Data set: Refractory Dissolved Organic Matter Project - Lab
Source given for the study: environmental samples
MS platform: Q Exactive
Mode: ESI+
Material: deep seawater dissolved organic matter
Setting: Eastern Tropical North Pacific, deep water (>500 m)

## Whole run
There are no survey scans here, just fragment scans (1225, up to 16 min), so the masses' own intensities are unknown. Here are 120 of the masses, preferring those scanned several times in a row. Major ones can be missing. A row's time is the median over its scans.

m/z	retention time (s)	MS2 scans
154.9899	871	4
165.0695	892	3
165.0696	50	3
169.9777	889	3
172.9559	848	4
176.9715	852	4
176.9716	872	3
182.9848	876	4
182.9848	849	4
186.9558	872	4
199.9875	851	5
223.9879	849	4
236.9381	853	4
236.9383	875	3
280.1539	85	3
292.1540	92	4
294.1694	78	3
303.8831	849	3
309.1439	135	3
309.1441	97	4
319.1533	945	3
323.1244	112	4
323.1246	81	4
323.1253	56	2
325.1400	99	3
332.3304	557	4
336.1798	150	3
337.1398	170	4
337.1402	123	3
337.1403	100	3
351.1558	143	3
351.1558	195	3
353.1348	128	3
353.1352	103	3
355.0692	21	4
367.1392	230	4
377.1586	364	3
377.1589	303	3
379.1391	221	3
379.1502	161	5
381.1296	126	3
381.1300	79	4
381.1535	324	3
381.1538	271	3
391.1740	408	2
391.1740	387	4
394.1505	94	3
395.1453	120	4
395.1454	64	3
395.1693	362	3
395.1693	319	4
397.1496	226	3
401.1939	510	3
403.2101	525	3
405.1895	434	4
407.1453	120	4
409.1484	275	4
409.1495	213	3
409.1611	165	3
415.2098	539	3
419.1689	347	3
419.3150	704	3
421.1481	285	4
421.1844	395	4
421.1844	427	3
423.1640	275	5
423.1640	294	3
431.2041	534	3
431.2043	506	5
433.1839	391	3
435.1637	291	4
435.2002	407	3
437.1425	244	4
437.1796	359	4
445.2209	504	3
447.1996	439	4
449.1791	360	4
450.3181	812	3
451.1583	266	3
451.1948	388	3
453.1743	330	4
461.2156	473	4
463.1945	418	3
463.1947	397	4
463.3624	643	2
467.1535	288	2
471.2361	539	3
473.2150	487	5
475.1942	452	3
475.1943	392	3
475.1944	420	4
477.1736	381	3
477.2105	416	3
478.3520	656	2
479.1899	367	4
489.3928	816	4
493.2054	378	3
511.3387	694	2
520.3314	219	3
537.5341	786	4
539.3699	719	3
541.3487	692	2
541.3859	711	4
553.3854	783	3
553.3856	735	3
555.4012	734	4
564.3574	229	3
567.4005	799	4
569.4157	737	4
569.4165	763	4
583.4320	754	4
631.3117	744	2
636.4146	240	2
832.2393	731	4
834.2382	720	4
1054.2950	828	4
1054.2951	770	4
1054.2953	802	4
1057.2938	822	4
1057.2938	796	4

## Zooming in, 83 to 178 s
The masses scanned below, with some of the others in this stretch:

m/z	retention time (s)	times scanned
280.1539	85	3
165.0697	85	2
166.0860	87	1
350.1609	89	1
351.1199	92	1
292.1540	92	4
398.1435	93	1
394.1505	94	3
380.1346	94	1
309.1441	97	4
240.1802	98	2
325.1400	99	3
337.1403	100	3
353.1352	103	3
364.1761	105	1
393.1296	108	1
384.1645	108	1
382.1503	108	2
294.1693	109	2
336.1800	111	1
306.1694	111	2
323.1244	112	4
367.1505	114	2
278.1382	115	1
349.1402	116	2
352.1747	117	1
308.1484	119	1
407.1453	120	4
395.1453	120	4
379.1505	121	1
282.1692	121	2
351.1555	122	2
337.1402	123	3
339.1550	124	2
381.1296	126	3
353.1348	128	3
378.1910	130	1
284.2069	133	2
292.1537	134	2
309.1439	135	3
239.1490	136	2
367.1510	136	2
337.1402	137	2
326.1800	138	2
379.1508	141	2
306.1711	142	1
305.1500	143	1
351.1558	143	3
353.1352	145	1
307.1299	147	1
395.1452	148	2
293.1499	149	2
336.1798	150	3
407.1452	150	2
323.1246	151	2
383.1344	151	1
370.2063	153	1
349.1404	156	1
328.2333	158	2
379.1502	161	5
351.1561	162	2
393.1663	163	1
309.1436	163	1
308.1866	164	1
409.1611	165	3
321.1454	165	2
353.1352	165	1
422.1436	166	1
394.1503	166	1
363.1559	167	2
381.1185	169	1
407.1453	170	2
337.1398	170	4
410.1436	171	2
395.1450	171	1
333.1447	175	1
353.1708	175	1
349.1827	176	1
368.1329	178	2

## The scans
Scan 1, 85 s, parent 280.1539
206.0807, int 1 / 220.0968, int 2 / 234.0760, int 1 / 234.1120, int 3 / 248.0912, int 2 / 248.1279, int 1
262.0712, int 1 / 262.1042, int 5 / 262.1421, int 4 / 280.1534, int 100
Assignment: The ion is C15H22NO4+.

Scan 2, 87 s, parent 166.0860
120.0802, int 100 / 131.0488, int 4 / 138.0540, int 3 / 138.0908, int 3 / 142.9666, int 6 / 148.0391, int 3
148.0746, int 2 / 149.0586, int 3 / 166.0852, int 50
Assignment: [M+H]+ of C9H11NO2: Phenylalanine, NC(Cc1ccccc1)C(=O)O. Estimated probability 0.92. Likely class: Carboxylic acids and derivatives.
Possible structures for C9H11NO2 [M+H]+ (probability): Phenylalanine, NC(Cc1ccccc1)C(=O)O, p=0.92 | not listed, p=0.08
Peak assignments: 120.0802: C8H10N+ phenylalanine immonium | 166.0852: C9H12NO2+ precursor

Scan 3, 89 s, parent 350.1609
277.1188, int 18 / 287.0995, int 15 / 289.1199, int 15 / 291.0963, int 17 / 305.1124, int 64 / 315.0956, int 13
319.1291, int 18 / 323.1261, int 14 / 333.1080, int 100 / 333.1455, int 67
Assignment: Reads as metal adduct ion. Estimated probability 0.85.

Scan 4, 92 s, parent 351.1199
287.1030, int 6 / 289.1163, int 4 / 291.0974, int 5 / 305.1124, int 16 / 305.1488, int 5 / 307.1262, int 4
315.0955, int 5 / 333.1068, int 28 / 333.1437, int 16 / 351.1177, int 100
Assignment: Neutral losses: C2H4O2 to 291.0974, CH2O2 + H2O to 287.1030.

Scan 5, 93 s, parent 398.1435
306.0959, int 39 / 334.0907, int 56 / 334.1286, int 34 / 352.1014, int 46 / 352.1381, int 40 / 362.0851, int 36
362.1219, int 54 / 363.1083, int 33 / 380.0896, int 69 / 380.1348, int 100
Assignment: Neutral losses: 2 H2O to 362.1219, CH2O2 to 352.1381, C2H6O to 352.1014.

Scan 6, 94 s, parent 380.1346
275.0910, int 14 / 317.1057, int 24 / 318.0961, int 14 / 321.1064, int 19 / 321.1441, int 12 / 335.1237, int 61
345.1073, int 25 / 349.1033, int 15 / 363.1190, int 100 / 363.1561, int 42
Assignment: Reads as metal adduct ion. Estimated probability 0.60.

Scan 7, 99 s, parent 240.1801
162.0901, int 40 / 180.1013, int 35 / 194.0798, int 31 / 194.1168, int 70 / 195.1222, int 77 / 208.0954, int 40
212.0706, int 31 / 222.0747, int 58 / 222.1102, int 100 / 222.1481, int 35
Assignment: The ion is C10H26NO5+. This scan alone may not settle the call.

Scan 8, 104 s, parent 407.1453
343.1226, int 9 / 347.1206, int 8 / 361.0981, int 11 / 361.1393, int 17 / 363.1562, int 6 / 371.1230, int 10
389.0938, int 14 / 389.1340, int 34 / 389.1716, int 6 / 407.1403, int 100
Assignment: Neutral losses: H2O to 389.1340, 2 H2O to 371.1230, CH2O2 to 361.1393.

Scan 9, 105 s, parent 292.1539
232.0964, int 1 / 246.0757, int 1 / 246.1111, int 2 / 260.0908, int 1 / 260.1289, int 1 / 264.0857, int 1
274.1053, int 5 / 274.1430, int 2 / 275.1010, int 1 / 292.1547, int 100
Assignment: Tentative composition C16H22NO4+. The call may need more than this one scan.

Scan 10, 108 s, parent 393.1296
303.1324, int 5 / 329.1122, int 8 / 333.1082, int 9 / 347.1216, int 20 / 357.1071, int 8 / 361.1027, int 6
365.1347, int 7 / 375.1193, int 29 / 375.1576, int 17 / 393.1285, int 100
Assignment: Neutral losses: H2O to 375.1193, 2 H2O to 357.1071, C2H4O2 to 333.1082, CH2O2 + H2O to 329.1122.

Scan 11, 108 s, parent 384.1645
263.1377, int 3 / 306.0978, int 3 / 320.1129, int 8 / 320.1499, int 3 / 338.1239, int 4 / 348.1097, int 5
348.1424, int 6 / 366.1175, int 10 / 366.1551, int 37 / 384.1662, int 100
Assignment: Neutral losses: 2 H2O to 348.1424. Ranked ion formulas (unconfirmed): C19H30NO3S2+, score 0.09.

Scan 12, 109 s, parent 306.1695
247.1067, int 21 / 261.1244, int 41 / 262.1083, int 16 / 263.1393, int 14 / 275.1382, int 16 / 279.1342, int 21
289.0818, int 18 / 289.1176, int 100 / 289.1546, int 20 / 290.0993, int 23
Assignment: Tentative composition C17H24NO4+. This scan alone may not settle the call. Some main peaks are unassigned, so the spectrum may be mixed.

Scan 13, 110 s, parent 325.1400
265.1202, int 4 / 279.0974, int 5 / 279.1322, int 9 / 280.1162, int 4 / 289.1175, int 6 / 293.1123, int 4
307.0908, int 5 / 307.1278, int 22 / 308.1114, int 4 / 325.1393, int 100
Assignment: C15H21N2O6+; most likely C15H20N2O6 as [M+H]+. No structure assigned. Estimated probability 0.78.
Peak assignments: 279.0974: C13H15N2O5+ | 279.1322: C14H19N2O4+ | 280.1162: C14H18NO5+ | 289.1175: C15H17N2O4+ | 293.1123: C14H17N2O5+ | 307.1278: C15H19N2O5+ | 308.1114: C15H18NO6+ | 325.1393: C15H21N2O6+ precursor

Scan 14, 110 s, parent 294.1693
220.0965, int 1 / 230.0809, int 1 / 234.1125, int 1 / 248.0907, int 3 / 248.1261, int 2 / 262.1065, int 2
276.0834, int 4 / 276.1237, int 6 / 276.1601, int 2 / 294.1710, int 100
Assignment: Reads as metal adduct ion. This scan alone may not settle the call. Estimated probability 0.70.

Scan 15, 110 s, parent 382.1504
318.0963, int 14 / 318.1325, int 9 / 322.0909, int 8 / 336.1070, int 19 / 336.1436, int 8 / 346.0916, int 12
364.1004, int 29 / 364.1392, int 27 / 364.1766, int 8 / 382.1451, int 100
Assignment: Reads as metal adduct ion. This scan alone may not settle the call. Estimated probability 0.71.

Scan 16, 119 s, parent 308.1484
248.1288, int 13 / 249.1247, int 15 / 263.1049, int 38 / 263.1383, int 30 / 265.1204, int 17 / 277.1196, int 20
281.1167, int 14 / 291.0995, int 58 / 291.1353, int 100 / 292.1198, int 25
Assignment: Reads as metal adduct ion. Estimated probability 0.72.

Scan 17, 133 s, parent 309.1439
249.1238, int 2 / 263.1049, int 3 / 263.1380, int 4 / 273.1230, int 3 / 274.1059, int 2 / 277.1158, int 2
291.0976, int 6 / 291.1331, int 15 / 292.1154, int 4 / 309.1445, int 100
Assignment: The ion is C15H21N2O5+. Estimated probability 1.00.
Peak assignments: 263.1380: C14H19N2O3+ | 273.1230: C15H17N2O3+ | 274.1059: C15H16NO4+ | 291.1331: C15H19N2O4+ | 309.1445: C15H21N2O5+ precursor

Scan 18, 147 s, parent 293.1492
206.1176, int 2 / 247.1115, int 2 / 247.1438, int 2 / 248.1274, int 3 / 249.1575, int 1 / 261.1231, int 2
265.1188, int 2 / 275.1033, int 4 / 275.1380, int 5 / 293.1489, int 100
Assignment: The ion is C15H21N2O4+. Estimated probability 0.98.
Peak assignments: 206.1176: C12H16NO2+ | 247.1438: C14H19N2O2+ | 248.1274: C14H18NO3+ | 261.1231: C14H17N2O3+ | 275.1380: C15H19N2O3+ | 293.1489: C15H21N2O4+ precursor

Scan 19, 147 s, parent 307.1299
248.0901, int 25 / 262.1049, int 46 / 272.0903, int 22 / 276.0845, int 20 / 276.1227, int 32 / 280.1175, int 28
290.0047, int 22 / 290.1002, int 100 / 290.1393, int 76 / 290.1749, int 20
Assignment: The ion is C15H19N2O5+. Estimated probability 0.90.
Peak assignments: 248.0901: C13H14NO4+ | 272.0903: C15H14NO4+ | 276.0845: C14H14NO5+ | 280.1175: C14H18NO5+ | 290.1002: C15H16NO5+

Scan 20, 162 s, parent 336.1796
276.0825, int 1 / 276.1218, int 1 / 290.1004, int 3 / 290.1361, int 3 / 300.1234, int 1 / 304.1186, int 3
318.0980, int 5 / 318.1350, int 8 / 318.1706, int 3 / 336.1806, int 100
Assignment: Tentative composition C18H26NO5+. The call may need more than this one scan.

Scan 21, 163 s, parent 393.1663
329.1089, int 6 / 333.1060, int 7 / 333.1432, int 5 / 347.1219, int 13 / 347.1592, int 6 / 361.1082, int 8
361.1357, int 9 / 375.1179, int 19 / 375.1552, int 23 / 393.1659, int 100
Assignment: Neutral losses: H2O to 375.1552, CH2O2 to 347.1592.

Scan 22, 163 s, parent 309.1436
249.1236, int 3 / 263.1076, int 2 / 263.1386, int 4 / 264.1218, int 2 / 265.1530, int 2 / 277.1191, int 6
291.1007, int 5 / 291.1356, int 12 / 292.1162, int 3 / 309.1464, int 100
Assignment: Neutral losses: NH3 to 292.1162, CO2 to 265.1530, CH3NO to 264.1218, CH2O2 to 263.1386.

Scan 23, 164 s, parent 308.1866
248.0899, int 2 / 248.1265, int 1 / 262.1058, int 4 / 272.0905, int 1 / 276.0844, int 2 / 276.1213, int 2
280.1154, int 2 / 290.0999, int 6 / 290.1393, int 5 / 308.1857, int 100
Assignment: Reads as metal adduct ion. This scan alone may not settle the call. Estimated probability 0.64.

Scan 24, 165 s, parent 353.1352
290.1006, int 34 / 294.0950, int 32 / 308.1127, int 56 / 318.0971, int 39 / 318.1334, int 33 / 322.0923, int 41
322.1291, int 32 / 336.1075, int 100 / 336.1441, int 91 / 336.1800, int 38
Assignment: Neutral losses: NH3 to 336.1075, CH5N to 322.0923, H2O + NH3 to 318.0971, CH3NO to 308.1127.

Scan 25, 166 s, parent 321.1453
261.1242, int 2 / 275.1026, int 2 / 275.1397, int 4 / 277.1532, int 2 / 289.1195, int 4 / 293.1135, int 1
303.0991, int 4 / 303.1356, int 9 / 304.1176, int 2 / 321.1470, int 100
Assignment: Neutral losses: NH3 to 304.1176, CH4O to 289.1195, CH2O2 to 275.1397, C2H4O2 to 261.1242.

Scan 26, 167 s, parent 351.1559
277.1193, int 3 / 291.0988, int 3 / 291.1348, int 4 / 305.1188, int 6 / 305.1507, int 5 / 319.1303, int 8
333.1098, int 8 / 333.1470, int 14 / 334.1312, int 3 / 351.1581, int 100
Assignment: Neutral losses: CH2O2 to 305.1507, C2H4O2 to 291.1348.

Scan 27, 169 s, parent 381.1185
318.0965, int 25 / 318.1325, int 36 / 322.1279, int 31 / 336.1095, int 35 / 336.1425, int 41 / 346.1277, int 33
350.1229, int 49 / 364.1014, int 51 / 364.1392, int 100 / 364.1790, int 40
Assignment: Reads as metal adduct ion. Estimated probability 0.55.

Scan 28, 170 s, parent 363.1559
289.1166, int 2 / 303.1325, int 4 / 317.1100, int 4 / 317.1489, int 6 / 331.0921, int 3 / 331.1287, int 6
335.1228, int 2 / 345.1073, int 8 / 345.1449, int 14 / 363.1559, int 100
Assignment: Neutral losses: H2O to 345.1449, C2H4 to 335.1228, CH4O to 331.1287, CH2O2 to 317.1489.

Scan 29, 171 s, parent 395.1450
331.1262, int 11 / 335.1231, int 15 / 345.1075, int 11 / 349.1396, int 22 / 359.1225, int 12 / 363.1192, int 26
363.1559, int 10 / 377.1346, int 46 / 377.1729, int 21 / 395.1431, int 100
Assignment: Tentative composition C21H24NaO6+. This scan alone may not settle the call. Estimated probability 0.76.
Peak assignments: 335.1231: C19H20NaO4+ | 349.1396: C20H22NaO4+ | 363.1192: C20H20NaO5+ | 377.1346: C21H22NaO5+ | 395.1431: C21H24NaO6+ precursor

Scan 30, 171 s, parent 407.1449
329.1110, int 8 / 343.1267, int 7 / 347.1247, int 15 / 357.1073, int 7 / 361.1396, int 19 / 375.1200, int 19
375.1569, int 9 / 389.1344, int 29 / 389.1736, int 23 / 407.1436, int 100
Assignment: Neutral losses: H2O to 389.1344, CH2O2 to 361.1396.

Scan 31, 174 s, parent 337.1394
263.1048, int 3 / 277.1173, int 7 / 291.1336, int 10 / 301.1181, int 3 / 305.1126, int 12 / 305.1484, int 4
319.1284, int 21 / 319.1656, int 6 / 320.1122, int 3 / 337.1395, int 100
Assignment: Tentative composition C16H21N2O6+. Estimated probability 0.81.
Peak assignments: 277.1173: C14H17N2O4+ | 291.1336: C15H19N2O4+ | 301.1181: C16H17N2O4+ | 305.1126: C15H17N2O5+ | 319.1284: C16H19N2O5+ | 320.1122: C16H18NO6+ | 337.1395: C16H21N2O6+ precursor

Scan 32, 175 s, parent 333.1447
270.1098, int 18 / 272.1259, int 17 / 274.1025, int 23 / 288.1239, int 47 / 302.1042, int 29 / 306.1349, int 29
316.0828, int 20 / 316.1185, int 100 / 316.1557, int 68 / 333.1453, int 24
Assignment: Neutral losses: NH3 to 316.1185, CH3NO to 288.1239.

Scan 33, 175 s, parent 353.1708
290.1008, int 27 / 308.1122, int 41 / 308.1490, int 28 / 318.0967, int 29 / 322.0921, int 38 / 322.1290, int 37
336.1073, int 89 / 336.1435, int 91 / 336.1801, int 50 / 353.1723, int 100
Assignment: Neutral losses: NH3 to 336.1435, CH5N to 322.1290, CH3NO to 308.1490, C2H7N to 308.1122.

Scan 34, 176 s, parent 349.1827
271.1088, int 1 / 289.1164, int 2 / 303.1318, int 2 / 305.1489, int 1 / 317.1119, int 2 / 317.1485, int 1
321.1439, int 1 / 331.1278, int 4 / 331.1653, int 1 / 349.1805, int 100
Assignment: The ion is C14H30NaO8+. Another ion of the same compound would help confirm this.

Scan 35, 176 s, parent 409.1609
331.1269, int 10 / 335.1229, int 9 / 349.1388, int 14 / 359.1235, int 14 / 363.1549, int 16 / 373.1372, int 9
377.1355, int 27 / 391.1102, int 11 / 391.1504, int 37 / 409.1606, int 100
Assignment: Tentative composition C22H26NaO6+. This scan alone may not settle the call. Estimated probability 0.70.
Peak assignments: 335.1229: C19H20NaO4+ | 349.1388: C20H22NaO4+ | 363.1549: C21H24NaO4+ | 377.1355: C21H22NaO5+ | 391.1504: C22H24NaO5+ | 409.1606: C22H26NaO6+ precursor

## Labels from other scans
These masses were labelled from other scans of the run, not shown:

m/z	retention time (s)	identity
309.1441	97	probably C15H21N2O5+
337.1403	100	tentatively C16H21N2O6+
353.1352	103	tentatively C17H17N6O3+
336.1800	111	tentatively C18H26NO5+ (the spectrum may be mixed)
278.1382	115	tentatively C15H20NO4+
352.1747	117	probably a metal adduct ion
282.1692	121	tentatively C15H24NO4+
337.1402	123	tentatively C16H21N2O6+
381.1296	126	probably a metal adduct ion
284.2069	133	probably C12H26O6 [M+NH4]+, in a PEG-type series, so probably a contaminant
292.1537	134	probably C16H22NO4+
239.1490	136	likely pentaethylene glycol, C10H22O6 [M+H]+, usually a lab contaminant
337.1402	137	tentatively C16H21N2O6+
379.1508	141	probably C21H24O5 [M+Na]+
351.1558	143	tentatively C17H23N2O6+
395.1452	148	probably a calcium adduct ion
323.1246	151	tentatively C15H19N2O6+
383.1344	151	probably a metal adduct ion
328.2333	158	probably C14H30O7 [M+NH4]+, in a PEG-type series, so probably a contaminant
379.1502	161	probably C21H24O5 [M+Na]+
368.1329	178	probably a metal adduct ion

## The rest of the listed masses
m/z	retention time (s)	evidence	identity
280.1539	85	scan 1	probably C15H22NO4+
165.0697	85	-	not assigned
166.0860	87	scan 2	Phenylalanine, C9H11NO2 [M+H]+
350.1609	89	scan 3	probably a metal adduct ion
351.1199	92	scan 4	not assigned
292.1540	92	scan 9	tentatively C16H22NO4+
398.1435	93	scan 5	not assigned
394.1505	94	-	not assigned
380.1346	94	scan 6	probably a metal adduct ion
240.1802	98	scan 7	probably C10H26NO5+
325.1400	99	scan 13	probably C15H20N2O6 [M+H]+
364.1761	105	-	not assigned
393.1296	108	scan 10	not assigned
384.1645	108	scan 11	not assigned
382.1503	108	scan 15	probably a metal adduct ion
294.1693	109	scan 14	probably a metal adduct ion
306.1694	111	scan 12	tentatively C17H24NO4+ (the spectrum may be mixed)
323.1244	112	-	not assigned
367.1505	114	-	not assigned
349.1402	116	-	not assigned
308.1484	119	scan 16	probably a metal adduct ion
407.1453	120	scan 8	not assigned
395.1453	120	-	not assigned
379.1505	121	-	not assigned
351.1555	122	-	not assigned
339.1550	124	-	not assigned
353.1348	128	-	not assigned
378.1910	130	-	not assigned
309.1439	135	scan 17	C15H21N2O5+
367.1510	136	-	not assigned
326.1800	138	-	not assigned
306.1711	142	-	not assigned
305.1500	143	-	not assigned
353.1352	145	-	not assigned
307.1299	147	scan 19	C15H19N2O5+
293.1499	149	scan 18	C15H21N2O4+
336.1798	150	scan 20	tentatively C18H26NO5+
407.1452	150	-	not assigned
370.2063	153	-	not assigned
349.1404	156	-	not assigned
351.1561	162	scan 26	not assigned
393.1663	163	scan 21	not assigned
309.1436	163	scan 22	not assigned
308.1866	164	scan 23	probably a metal adduct ion
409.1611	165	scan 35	tentatively C22H26NaO6+
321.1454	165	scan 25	not assigned
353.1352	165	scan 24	not assigned
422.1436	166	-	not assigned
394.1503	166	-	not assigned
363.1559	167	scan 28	not assigned
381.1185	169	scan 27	probably a metal adduct ion
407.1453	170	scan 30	not assigned
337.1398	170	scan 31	tentatively C16H21N2O6+
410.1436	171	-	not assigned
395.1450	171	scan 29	tentatively C21H24NaO6+
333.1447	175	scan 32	not assigned
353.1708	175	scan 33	not assigned
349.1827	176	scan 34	probably C14H30NaO8+